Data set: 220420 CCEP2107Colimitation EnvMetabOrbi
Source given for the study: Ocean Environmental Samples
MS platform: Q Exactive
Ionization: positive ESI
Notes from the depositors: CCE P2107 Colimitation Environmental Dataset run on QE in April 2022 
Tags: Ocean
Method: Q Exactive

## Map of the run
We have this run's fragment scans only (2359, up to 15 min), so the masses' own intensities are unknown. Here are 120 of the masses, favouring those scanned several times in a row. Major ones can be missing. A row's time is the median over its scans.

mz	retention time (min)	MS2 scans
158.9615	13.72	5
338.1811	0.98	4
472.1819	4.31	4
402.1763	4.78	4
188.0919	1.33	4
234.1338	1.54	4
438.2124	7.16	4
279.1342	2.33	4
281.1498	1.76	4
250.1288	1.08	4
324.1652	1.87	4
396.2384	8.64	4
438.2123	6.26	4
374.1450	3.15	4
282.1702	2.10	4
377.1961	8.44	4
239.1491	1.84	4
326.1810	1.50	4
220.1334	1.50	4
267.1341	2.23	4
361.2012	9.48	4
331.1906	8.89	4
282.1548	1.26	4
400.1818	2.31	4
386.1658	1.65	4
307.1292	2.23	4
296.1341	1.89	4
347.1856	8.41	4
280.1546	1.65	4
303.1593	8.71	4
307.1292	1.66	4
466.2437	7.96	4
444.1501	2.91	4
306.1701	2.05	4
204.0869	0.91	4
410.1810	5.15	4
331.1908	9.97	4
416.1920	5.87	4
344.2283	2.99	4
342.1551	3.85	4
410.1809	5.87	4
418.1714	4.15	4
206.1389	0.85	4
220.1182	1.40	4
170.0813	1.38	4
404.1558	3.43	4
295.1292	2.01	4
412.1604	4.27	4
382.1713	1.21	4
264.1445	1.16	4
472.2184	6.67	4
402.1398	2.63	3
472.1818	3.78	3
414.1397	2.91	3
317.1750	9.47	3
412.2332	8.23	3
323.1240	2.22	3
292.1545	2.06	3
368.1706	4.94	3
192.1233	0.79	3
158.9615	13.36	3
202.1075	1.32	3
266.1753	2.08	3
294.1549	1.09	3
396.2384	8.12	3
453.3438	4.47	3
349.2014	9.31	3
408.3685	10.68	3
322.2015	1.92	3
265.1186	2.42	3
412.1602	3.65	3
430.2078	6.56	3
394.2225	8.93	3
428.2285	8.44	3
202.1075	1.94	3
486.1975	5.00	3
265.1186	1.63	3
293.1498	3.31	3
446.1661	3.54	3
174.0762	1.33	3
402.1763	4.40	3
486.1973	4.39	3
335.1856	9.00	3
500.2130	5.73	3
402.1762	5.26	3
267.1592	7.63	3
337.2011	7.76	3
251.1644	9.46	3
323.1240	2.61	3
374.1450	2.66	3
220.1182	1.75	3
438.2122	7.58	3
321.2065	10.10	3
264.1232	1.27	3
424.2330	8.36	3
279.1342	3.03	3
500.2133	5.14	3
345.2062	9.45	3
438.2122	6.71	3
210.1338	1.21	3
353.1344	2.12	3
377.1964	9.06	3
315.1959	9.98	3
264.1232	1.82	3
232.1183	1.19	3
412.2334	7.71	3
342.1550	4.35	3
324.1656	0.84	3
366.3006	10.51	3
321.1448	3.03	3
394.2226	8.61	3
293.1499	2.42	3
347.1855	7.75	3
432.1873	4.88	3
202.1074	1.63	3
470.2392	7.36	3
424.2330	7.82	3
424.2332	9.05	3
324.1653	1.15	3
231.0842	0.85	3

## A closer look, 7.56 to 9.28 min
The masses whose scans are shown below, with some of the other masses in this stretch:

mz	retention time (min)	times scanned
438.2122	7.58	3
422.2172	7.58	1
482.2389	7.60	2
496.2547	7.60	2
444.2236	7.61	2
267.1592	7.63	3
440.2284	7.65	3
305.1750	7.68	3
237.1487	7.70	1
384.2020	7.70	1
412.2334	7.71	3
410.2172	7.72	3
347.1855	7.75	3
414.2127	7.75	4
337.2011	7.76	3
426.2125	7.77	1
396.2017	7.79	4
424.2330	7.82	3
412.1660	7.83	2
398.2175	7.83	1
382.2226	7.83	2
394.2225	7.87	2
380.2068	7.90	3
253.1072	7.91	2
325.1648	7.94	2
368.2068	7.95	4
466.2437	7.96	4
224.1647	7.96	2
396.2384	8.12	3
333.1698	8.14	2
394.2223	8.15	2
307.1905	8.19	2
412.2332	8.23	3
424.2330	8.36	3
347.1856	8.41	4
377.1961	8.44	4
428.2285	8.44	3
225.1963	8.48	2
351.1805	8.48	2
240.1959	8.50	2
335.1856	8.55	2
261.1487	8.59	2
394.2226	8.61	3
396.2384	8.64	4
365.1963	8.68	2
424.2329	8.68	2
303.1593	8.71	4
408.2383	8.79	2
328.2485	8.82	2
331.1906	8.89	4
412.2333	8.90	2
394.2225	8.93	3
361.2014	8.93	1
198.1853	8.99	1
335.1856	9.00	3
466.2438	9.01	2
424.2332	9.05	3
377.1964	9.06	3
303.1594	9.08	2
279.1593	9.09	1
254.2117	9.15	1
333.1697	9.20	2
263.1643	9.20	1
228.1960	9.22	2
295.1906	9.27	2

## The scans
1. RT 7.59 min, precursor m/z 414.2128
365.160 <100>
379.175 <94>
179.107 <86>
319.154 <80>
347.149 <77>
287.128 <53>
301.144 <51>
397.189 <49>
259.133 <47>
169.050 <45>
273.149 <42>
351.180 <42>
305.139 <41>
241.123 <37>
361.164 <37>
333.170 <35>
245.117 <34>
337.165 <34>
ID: Likely formula C20H28O8 ([M+NH4]+, ion C20H32NO8+). Confidence 0.97.
Assigned peaks: 169.050 = C8H9O4+ | 179.107 = C11H15O2+ | 273.149 = C17H21O3+ | 287.128 = C17H19O4+ | 301.144 = C18H21O4+ | 305.139 = C17H21O5+ | 319.154 = C18H23O5+ | 333.170 = C19H25O5+ | 337.165 = C18H25O6+ | 347.149 = C19H23O6+ | 351.180 = C19H27O6+ | 365.160 = C19H25O7+ | 379.175 = C20H27O7+

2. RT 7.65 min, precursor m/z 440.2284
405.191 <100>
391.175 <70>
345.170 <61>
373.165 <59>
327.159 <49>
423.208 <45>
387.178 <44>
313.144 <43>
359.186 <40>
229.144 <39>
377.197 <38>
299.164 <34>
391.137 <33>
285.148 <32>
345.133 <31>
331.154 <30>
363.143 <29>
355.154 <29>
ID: Likely formula C22H30O8 ([M+NH4]+, ion C22H34NO8+). Confidence 0.95.
Assigned peaks: 229.144 = C12H21O4+ | 299.164 = C19H23O3+ | 313.144 = C19H21O4+ | 327.159 = C20H23O4+ | 331.154 = C19H23O5+ | 345.133 = C19H21O6+ | 345.170 = C20H25O5+ | 355.154 = C21H23O5+ | 359.186 = C21H27O5+ | 363.143 = C19H23O7+ | 373.165 = C21H25O6+ | 377.197 = C21H29O6+ | 391.175 = C21H27O7+ | 405.191 = C22H29O7+

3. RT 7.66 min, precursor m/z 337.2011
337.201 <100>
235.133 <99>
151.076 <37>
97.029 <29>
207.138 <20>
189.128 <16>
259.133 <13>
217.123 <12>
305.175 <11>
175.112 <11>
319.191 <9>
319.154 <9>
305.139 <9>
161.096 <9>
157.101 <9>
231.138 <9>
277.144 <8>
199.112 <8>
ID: Composition C19H29O5+; not identified further. Confidence 0.99.
Assigned peaks: 97.029 = C5H5O2+ | 151.076 = C9H11O2+ | 157.101 = C12H13+ | 161.096 = C11H13O+ | 175.112 = C12H15O+ | 189.128 = C13H17O+ | 207.138 = C13H19O2+ | 217.123 = C14H17O2+ | 231.138 = C15H19O2+ | 235.133 = C14H19O3+ | 259.133 = C16H19O3+ | 277.144 = C16H21O4+ | 305.175 = C18H25O4+ | 319.191 = C19H27O4+ | 337.201 = C19H29O5+ precursor

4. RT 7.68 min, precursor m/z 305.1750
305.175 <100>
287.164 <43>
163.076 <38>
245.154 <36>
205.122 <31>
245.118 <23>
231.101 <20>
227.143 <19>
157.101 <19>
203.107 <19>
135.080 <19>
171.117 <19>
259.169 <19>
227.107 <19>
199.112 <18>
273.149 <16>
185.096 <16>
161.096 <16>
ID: Composition C18H25O4+; not identified further. Confidence 1.00.
Assigned peaks: 135.080 = C9H11O+ | 157.101 = C12H13+ | 161.096 = C11H13O+ | 163.076 = C10H11O2+ | 171.117 = C13H15+ | 185.096 = C13H13O+ | 199.112 = C14H15O+ | 203.107 = C13H15O2+ | 205.122 = C13H17O2+ | 227.107 = C15H15O2+ | 227.143 = C16H19O+ | 231.101 = C14H15O3+ | 245.118 = C15H17O3+ | 245.154 = C16H21O2+ | 259.169 = C17H23O2+ | 273.149 = C17H21O3+ | 287.164 = C18H23O3+ | 305.175 = C18H25O4+ precursor

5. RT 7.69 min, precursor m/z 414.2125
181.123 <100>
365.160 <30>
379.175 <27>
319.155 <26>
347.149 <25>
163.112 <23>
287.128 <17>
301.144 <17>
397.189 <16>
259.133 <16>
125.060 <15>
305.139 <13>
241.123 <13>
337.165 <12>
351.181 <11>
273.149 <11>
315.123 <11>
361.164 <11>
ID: Likely formula C20H28O8 ([M+NH4]+, ion C20H32NO8+). Confidence 0.96.
Assigned peaks: 125.060 = C7H9O2+ | 163.112 = C11H15O+ | 181.123 = C11H17O2+ | 273.149 = C17H21O3+ | 287.128 = C17H19O4+ | 301.144 = C18H21O4+ | 305.139 = C17H21O5+ | 315.123 = C18H19O5+ | 319.155 = C18H23O5+ | 337.165 = C18H25O6+ | 347.149 = C19H23O6+ | 351.181 = C19H27O6+ | 361.164 = C20H25O6+ | 365.160 = C19H25O7+ | 379.175 = C20H27O7+

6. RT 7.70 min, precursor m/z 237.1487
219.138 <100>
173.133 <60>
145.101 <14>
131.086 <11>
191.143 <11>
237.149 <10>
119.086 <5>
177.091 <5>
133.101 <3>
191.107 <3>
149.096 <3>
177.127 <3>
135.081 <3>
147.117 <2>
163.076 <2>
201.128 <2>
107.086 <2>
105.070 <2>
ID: Likely formula C14H20O3 ([M+H]+, ion C14H21O3+). Confidence 0.97.
Assigned peaks: 119.086 = C9H11+ | 131.086 = C10H11+ | 145.101 = C11H13+ | 173.133 = C13H17+ | 177.091 = C11H13O2+ | 191.143 = C13H19O+ | 219.138 = C14H19O2+ | 237.149 = C14H21O3+ precursor

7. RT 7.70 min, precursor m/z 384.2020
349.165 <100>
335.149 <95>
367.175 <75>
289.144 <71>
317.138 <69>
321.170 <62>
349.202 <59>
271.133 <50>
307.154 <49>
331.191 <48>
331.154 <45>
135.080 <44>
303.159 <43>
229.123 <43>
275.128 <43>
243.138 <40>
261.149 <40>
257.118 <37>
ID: Likely formula C19H26O7 ([M+NH4]+, ion C19H30NO7+). Confidence 0.97.
Assigned peaks: 135.080 = C9H11O+ | 243.138 = C16H19O2+ | 257.118 = C16H17O3+ | 261.149 = C16H21O3+ | 271.133 = C17H19O3+ | 275.128 = C16H19O4+ | 289.144 = C17H21O4+ | 303.159 = C18H23O4+ | 307.154 = C17H23O5+ | 317.138 = C18H21O5+ | 321.170 = C18H25O5+ | 331.154 = C19H23O5+ | 335.149 = C18H23O6+ | 349.165 = C19H25O6+ | 367.175 = C19H27O7+

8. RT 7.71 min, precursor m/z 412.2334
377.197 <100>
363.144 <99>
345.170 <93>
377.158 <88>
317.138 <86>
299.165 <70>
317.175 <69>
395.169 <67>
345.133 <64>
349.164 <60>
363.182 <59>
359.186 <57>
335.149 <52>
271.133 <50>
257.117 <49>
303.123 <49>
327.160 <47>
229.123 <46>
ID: Likely formula C21H30O7 ([M+NH4]+, ion C21H34NO7+). Confidence 0.98.
Assigned peaks: 299.165 = C19H23O3+ | 317.138 = C18H21O5+ | 317.175 = C19H25O4+ | 327.160 = C20H23O4+ | 335.149 = C18H23O6+ | 345.170 = C20H25O5+ | 349.164 = C19H25O6+ | 359.186 = C21H27O5+ | 363.182 = C20H27O6+ | 377.197 = C21H29O6+

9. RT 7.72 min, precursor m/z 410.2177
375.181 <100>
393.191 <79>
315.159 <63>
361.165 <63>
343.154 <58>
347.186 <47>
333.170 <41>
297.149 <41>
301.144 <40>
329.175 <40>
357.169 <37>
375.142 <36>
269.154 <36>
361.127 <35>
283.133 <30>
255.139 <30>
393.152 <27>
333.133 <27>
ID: Likely formula C21H28O7 ([M+NH4]+, ion C21H32NO7+). Confidence 0.97.
Assigned peaks: 269.154 = C18H21O2+ | 283.133 = C18H19O3+ | 297.149 = C19H21O3+ | 301.144 = C18H21O4+ | 315.159 = C19H23O4+ | 329.175 = C20H25O4+ | 333.133 = C18H21O6+ | 333.170 = C19H25O5+ | 343.154 = C20H23O5+ | 347.186 = C20H27O5+ | 357.169 = C21H25O5+ | 361.165 = C20H25O6+ | 375.181 = C21H27O6+ | 393.191 = C21H29O7+

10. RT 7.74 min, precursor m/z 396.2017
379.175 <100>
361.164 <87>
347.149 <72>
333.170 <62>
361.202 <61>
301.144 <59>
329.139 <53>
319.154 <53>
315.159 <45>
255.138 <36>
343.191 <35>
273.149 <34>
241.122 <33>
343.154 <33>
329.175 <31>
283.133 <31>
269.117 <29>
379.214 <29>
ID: Likely formula C20H26O7 ([M+NH4]+, ion C20H30NO7+). Confidence 0.95.
Assigned peaks: 255.138 = C17H19O2+ | 269.117 = C17H17O3+ | 273.149 = C17H21O3+ | 283.133 = C18H19O3+ | 301.144 = C18H21O4+ | 315.159 = C19H23O4+ | 319.154 = C18H23O5+ | 329.139 = C19H21O5+ | 333.170 = C19H25O5+ | 343.154 = C20H23O5+ | 347.149 = C19H23O6+ | 361.164 = C20H25O6+ | 379.175 = C20H27O7+

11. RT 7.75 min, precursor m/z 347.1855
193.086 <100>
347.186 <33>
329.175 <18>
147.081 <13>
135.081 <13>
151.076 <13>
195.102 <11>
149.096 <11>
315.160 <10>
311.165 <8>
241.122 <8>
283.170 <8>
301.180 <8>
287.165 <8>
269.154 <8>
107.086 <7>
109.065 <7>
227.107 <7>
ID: Composition C20H27O5+; not identified further. Confidence 1.00.
Assigned peaks: 107.086 = C8H11+ | 109.065 = C7H9O+ | 135.081 = C9H11O+ | 147.081 = C10H11O+ | 149.096 = C10H13O+ | 151.076 = C9H11O2+ | 193.086 = C11H13O3+ | 195.102 = C11H15O3+ | 227.107 = C15H15O2+ | 241.122 = C16H17O2+ | 269.154 = C18H21O2+ | 283.170 = C19H23O2+ | 287.165 = C18H23O3+ | 301.180 = C19H25O3+ | 311.165 = C20H23O3+ | 315.160 = C19H23O4+ | 329.175 = C20H25O4+ | 347.186 = C20H27O5+ precursor

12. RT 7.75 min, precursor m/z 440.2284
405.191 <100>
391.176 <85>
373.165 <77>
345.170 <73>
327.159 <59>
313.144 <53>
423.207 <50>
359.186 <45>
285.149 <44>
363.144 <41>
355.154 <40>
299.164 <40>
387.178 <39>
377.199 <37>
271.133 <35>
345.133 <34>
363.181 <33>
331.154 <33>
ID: Composition C22H34NO8+; not identified further. Confidence 1.00.
Assigned peaks: 299.164 = C19H23O3+ | 313.144 = C19H21O4+ | 327.159 = C20H23O4+ | 331.154 = C19H23O5+ | 345.133 = C19H21O6+ | 345.170 = C20H25O5+ | 355.154 = C21H23O5+ | 359.186 = C21H27O5+ | 363.144 = C19H23O7+ | 363.181 = C20H27O6+ | 373.165 = C21H25O6+ | 391.176 = C21H27O7+ | 405.191 = C22H29O7+

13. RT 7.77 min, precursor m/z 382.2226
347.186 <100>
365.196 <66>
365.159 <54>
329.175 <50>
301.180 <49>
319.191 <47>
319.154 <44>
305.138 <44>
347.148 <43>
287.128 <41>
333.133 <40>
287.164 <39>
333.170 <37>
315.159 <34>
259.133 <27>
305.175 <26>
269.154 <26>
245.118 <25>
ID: Likely formula C20H28O6 ([M+NH4]+, ion C20H32NO6+). Confidence 0.98.
Assigned peaks: 269.154 = C18H21O2+ | 287.128 = C17H19O4+ | 287.164 = C18H23O3+ | 301.180 = C19H25O3+ | 305.138 = C17H21O5+ | 305.175 = C18H25O4+ | 315.159 = C19H23O4+ | 319.154 = C18H23O5+ | 319.191 = C19H27O4+ | 329.175 = C20H25O4+ | 333.170 = C19H25O5+ | 347.186 = C20H27O5+ | 365.196 = C20H29O6+

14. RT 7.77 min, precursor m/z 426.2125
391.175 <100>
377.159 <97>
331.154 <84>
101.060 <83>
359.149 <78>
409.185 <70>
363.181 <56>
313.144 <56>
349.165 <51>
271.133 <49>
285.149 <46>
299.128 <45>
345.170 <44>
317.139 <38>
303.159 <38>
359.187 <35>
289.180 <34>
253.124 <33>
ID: Likely formula C21H28O8 ([M+NH4]+, ion C21H32NO8+). Confidence 0.94.
Assigned peaks: 101.060 = C5H9O2+ | 285.149 = C18H21O3+ | 289.180 = C18H25O3+ | 299.128 = C18H19O4+ | 303.159 = C18H23O4+ | 313.144 = C19H21O4+ | 317.139 = C18H21O5+ | 331.154 = C19H23O5+ | 345.170 = C20H25O5+ | 349.165 = C19H25O6+ | 359.149 = C20H23O6+ | 363.181 = C20H27O6+ | 377.159 = C20H25O7+ | 391.175 = C21H27O7+

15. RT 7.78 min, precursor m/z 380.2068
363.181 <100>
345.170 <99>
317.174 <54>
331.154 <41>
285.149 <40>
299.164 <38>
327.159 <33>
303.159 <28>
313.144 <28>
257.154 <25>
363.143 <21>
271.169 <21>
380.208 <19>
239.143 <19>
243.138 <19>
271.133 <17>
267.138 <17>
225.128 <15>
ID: Likely formula C20H26O6 ([M+NH4]+, ion C20H30NO6+). Confidence 0.99.
Assigned peaks: 239.143 = C17H19O+ | 243.138 = C16H19O2+ | 257.154 = C17H21O2+ | 267.138 = C18H19O2+ | 271.133 = C17H19O3+ | 271.169 = C18H23O2+ | 285.149 = C18H21O3+ | 299.164 = C19H23O3+ | 303.159 = C18H23O4+ | 313.144 = C19H21O4+ | 317.174 = C19H25O4+ | 327.159 = C20H23O4+ | 331.154 = C19H23O5+ | 345.170 = C20H25O5+ | 363.181 = C20H27O6+ | 380.208 = C20H30NO6+ precursor

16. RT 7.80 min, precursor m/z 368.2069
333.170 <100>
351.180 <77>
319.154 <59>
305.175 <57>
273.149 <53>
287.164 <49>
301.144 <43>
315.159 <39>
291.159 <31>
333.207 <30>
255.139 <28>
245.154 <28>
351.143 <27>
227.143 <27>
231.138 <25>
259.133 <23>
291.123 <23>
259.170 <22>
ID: Likely formula C19H26O6 ([M+NH4]+, ion C19H30NO6+). Confidence 1.00.
Assigned peaks: 227.143 = C16H19O+ | 231.138 = C15H19O2+ | 245.154 = C16H21O2+ | 255.139 = C17H19O2+ | 259.133 = C16H19O3+ | 259.170 = C17H23O2+ | 273.149 = C17H21O3+ | 287.164 = C18H23O3+ | 291.123 = C16H19O5+ | 291.159 = C17H23O4+ | 301.144 = C18H21O4+ | 305.175 = C18H25O4+ | 315.159 = C19H23O4+ | 319.154 = C18H23O5+ | 333.170 = C19H25O5+ | 351.180 = C19H27O6+

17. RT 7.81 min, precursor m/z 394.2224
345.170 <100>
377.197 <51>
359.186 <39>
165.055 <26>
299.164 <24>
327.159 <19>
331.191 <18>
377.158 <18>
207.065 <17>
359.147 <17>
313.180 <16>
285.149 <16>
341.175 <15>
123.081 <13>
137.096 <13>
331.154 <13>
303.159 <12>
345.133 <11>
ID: Likely formula C21H28O6 ([M+NH4]+, ion C21H32NO6+). Confidence 1.00.
Assigned peaks: 123.081 = C8H11O+ | 137.096 = C9H13O+ | 165.055 = C9H9O3+ | 207.065 = C11H11O4+ | 285.149 = C18H21O3+ | 299.164 = C19H23O3+ | 303.159 = C18H23O4+ | 313.180 = C20H25O3+ | 327.159 = C20H23O4+ | 331.154 = C19H23O5+ | 331.191 = C20H27O4+ | 341.175 = C21H25O4+ | 345.170 = C20H25O5+ | 359.186 = C21H27O5+ | 377.197 = C21H29O6+

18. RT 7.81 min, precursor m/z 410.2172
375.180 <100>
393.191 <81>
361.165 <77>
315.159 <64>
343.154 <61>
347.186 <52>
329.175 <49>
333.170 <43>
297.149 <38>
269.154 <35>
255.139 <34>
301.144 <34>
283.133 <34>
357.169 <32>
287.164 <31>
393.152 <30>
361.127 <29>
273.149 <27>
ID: Likely formula C21H28O7 ([M+NH4]+, ion C21H32NO7+). Confidence 0.95.
Assigned peaks: 269.154 = C18H21O2+ | 273.149 = C17H21O3+ | 283.133 = C18H19O3+ | 287.164 = C18H23O3+ | 297.149 = C19H21O3+ | 301.144 = C18H21O4+ | 315.159 = C19H23O4+ | 329.175 = C20H25O4+ | 333.170 = C19H25O5+ | 343.154 = C20H23O5+ | 347.186 = C20H27O5+ | 357.169 = C21H25O5+ | 361.165 = C20H25O6+ | 375.180 = C21H27O6+ | 393.191 = C21H29O7+

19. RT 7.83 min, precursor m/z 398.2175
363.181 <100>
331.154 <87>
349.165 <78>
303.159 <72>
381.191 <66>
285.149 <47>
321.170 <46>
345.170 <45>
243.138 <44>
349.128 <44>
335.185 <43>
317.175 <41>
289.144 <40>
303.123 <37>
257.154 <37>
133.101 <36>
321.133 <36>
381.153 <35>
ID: Likely formula C20H28O7 ([M+NH4]+, ion C20H32NO7+). Confidence 0.98.
Assigned peaks: 133.101 = C10H13+ | 257.154 = C17H21O2+ | 285.149 = C18H21O3+ | 289.144 = C17H21O4+ | 303.123 = C17H19O5+ | 303.159 = C18H23O4+ | 317.175 = C19H25O4+ | 321.133 = C17H21O6+ | 321.170 = C18H25O5+ | 331.154 = C19H23O5+ | 335.185 = C19H27O5+ | 345.170 = C20H25O5+ | 349.165 = C19H25O6+ | 363.181 = C20H27O6+ | 381.191 = C20H29O7+

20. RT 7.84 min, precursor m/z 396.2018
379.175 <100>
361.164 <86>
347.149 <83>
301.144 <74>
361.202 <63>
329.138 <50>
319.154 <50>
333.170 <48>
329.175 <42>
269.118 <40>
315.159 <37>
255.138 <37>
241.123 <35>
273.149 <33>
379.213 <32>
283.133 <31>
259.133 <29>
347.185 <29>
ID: Likely formula C20H26O7 ([M+NH4]+, ion C20H30NO7+). Confidence 0.96.
Assigned peaks: 255.138 = C17H19O2+ | 259.133 = C16H19O3+ | 269.118 = C17H17O3+ | 273.149 = C17H21O3+ | 283.133 = C18H19O3+ | 301.144 = C18H21O4+ | 315.159 = C19H23O4+ | 319.154 = C18H23O5+ | 329.138 = C19H21O5+ | 333.170 = C19H25O5+ | 347.149 = C19H23O6+ | 361.164 = C20H25O6+ | 379.175 = C20H27O7+

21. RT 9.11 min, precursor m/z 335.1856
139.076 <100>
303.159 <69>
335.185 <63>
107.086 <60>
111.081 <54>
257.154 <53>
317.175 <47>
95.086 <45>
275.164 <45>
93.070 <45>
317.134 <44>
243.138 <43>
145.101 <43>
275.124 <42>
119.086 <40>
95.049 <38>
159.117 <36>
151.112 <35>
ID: Composition C19H27O5+; not identified further. Confidence 1.00.
Assigned peaks: 93.070 = C7H9+ | 95.049 = C6H7O+ | 95.086 = C7H11+ | 107.086 = C8H11+ | 111.081 = C7H11O+ | 119.086 = C9H11+ | 139.076 = C8H11O2+ | 145.101 = C11H13+ | 151.112 = C10H15O+ | 159.117 = C12H15+ | 243.138 = C16H19O2+ | 257.154 = C17H21O2+ | 275.164 = C17H23O3+ | 303.159 = C18H23O4+ | 317.175 = C19H25O4+ | 335.185 = C19H27O5+ precursor

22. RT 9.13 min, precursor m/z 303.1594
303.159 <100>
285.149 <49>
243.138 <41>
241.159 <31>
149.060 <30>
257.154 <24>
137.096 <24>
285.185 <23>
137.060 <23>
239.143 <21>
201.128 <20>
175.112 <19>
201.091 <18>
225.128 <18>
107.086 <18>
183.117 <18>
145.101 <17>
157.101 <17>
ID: Composition C18H23O4+; not identified further. Confidence 1.00.
Assigned peaks: 107.086 = C8H11+ | 137.060 = C8H9O2+ | 137.096 = C9H13O+ | 145.101 = C11H13+ | 149.060 = C9H9O2+ | 157.101 = C12H13+ | 175.112 = C12H15O+ | 183.117 = C14H15+ | 201.091 = C13H13O2+ | 201.128 = C14H17O+ | 225.128 = C16H17O+ | 239.143 = C17H19O+ | 241.159 = C17H21O+ | 243.138 = C16H19O2+ | 257.154 = C17H21O2+ | 285.149 = C18H21O3+ | 303.159 = C18H23O4+ precursor

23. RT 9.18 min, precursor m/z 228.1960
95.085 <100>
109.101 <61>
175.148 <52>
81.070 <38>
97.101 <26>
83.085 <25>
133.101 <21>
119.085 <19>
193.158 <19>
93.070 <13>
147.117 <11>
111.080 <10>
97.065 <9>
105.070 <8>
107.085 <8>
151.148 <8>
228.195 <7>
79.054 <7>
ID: Composition C13H26NO2+; not identified further. Confidence 1.00.
Assigned peaks: 79.054 = C6H7+ | 81.070 = C6H9+ | 83.085 = C6H11+ | 93.070 = C7H9+ | 95.085 = C7H11+ | 97.065 = C6H9O+ | 97.101 = C7H13+ | 105.070 = C8H9+ | 107.085 = C8H11+ | 109.101 = C8H13+ | 111.080 = C7H11O+ | 119.085 = C9H11+ | 133.101 = C10H13+ | 147.117 = C11H15+ | 151.148 = C11H19+ | 175.148 = C13H19+ | 193.158 = C13H21O+ | 228.195 = C13H26NO2+ precursor

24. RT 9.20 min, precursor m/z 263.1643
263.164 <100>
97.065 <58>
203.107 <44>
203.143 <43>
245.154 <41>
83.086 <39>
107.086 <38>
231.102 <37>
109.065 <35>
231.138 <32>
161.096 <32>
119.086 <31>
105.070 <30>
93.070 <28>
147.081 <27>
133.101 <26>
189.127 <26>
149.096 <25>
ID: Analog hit: Damsin | C=C1C(=O)OC2C1CCC(C)C1CCC(=O)C12C | [M+H]+ | delta +14.0157 | +CH2. 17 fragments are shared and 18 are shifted. That gives C16H22O3 ([M+H]+). Treat the relationship as a lead only.
Assigned peaks: 93.070 = C7H9+ | 97.065 = C6H9O+ | 105.070 = C8H9+ | 107.086 = C8H11+ | 109.065 = C7H9O+ | 119.086 = C9H11+ | 133.101 = C10H13+ | 147.081 = C10H11O+ | 149.096 = C10H13O+ | 161.096 = C11H13O+ | 189.127 = C13H17O+ | 203.107 = C13H15O2+ | 203.143 = C14H19O+ | 231.138 = C15H19O2+ | 245.154 = C16H21O2+ | 263.164 = C16H23O3+ precursor

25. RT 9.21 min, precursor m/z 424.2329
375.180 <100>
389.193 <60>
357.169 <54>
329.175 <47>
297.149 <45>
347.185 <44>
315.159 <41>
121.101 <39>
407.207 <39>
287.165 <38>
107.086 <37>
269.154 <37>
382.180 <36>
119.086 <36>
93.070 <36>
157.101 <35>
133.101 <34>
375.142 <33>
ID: Likely formula C22H30O7 ([M+NH4]+, ion C22H34NO7+). Confidence 0.96.
Assigned peaks: 93.070 = C7H9+ | 107.086 = C8H11+ | 119.086 = C9H11+ | 121.101 = C9H13+ | 133.101 = C10H13+ | 157.101 = C12H13+ | 287.165 = C18H23O3+ | 297.149 = C19H21O3+ | 315.159 = C19H23O4+ | 329.175 = C20H25O4+ | 347.185 = C20H27O5+ | 357.169 = C21H25O5+ | 375.180 = C21H27O6+ | 407.207 = C22H31O7+

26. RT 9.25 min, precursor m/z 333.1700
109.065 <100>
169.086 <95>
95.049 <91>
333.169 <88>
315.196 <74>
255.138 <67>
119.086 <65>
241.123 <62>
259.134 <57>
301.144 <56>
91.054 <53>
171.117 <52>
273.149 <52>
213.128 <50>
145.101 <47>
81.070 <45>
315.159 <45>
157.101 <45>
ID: Composition C19H25O5+; not identified further. Confidence 0.99.
Assigned peaks: 81.070 = C6H9+ | 91.054 = C7H7+ | 95.049 = C6H7O+ | 109.065 = C7H9O+ | 119.086 = C9H11+ | 145.101 = C11H13+ | 157.101 = C12H13+ | 169.086 = C9H13O3+ | 171.117 = C13H15+ | 213.128 = C15H17O+ | 241.123 = C16H17O2+ | 255.138 = C17H19O2+ | 259.134 = C16H19O3+ | 273.149 = C17H21O3+ | 301.144 = C18H21O4+ | 315.159 = C19H23O4+ | 333.169 = C19H25O5+ precursor

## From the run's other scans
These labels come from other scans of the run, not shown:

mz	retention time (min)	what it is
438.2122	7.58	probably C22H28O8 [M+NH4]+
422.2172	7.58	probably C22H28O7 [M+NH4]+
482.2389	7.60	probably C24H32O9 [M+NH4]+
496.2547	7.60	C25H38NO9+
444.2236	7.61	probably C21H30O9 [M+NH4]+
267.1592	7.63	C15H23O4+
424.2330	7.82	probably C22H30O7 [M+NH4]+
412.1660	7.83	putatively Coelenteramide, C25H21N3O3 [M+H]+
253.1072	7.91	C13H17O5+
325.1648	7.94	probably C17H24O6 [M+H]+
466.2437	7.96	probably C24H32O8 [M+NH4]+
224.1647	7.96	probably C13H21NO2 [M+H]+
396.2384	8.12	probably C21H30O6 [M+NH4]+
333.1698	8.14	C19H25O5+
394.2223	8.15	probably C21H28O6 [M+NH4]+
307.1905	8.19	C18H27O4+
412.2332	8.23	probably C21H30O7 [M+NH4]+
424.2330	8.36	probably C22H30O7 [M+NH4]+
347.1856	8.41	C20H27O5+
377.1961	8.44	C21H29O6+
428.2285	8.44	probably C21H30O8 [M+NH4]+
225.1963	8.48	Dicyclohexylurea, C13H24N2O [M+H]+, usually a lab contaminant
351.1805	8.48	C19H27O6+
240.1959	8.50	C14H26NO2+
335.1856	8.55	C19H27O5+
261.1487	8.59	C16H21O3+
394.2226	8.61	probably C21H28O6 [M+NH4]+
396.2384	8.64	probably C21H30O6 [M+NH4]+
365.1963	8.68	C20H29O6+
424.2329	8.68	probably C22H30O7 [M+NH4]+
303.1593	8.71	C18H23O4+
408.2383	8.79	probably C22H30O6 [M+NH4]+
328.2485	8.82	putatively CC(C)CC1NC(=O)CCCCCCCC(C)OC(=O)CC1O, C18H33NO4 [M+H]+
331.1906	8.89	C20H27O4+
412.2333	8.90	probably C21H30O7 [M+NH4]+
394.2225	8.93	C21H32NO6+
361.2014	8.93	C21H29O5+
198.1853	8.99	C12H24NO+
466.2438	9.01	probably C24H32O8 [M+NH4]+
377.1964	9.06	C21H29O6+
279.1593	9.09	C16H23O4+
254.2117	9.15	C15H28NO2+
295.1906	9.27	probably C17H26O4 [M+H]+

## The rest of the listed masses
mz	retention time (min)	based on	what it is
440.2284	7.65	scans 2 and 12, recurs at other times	probably C22H30O8 [M+NH4]+ (perhaps background, or a peak's tail)
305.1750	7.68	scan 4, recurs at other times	C18H25O4+ (perhaps background, or a peak's tail)
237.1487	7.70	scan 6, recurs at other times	probably C14H20O3 [M+H]+ (perhaps background, or a peak's tail)
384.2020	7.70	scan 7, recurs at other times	probably C19H26O7 [M+NH4]+ (perhaps background, or a peak's tail)
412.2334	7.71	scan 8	probably C21H30O7 [M+NH4]+
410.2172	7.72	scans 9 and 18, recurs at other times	probably C21H28O7 [M+NH4]+ (perhaps background, or a peak's tail)
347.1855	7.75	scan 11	C20H27O5+
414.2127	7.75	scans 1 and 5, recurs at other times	probably C20H28O8 [M+NH4]+ (perhaps background, or a peak's tail)
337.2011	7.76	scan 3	C19H29O5+
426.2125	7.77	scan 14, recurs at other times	probably C21H28O8 [M+NH4]+ (perhaps background, or a peak's tail)
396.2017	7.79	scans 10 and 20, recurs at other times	probably C20H26O7 [M+NH4]+ (perhaps background, or a peak's tail)
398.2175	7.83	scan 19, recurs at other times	probably C20H28O7 [M+NH4]+ (perhaps background, or a peak's tail)
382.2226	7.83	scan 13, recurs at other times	probably C20H28O6 [M+NH4]+ (perhaps background, or a peak's tail)
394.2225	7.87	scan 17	probably C21H28O6 [M+NH4]+
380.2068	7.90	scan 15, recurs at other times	probably C20H26O6 [M+NH4]+ (perhaps background, or a peak's tail)
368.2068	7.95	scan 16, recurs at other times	probably C19H26O6 [M+NH4]+ (perhaps background, or a peak's tail)
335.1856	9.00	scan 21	C19H27O5+
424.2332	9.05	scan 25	probably C22H30O7 [M+NH4]+
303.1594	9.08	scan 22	C18H23O4+
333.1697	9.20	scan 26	C19H25O5+
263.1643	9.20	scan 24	probably C16H22O3 [M+H]+
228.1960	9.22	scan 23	C13H26NO2+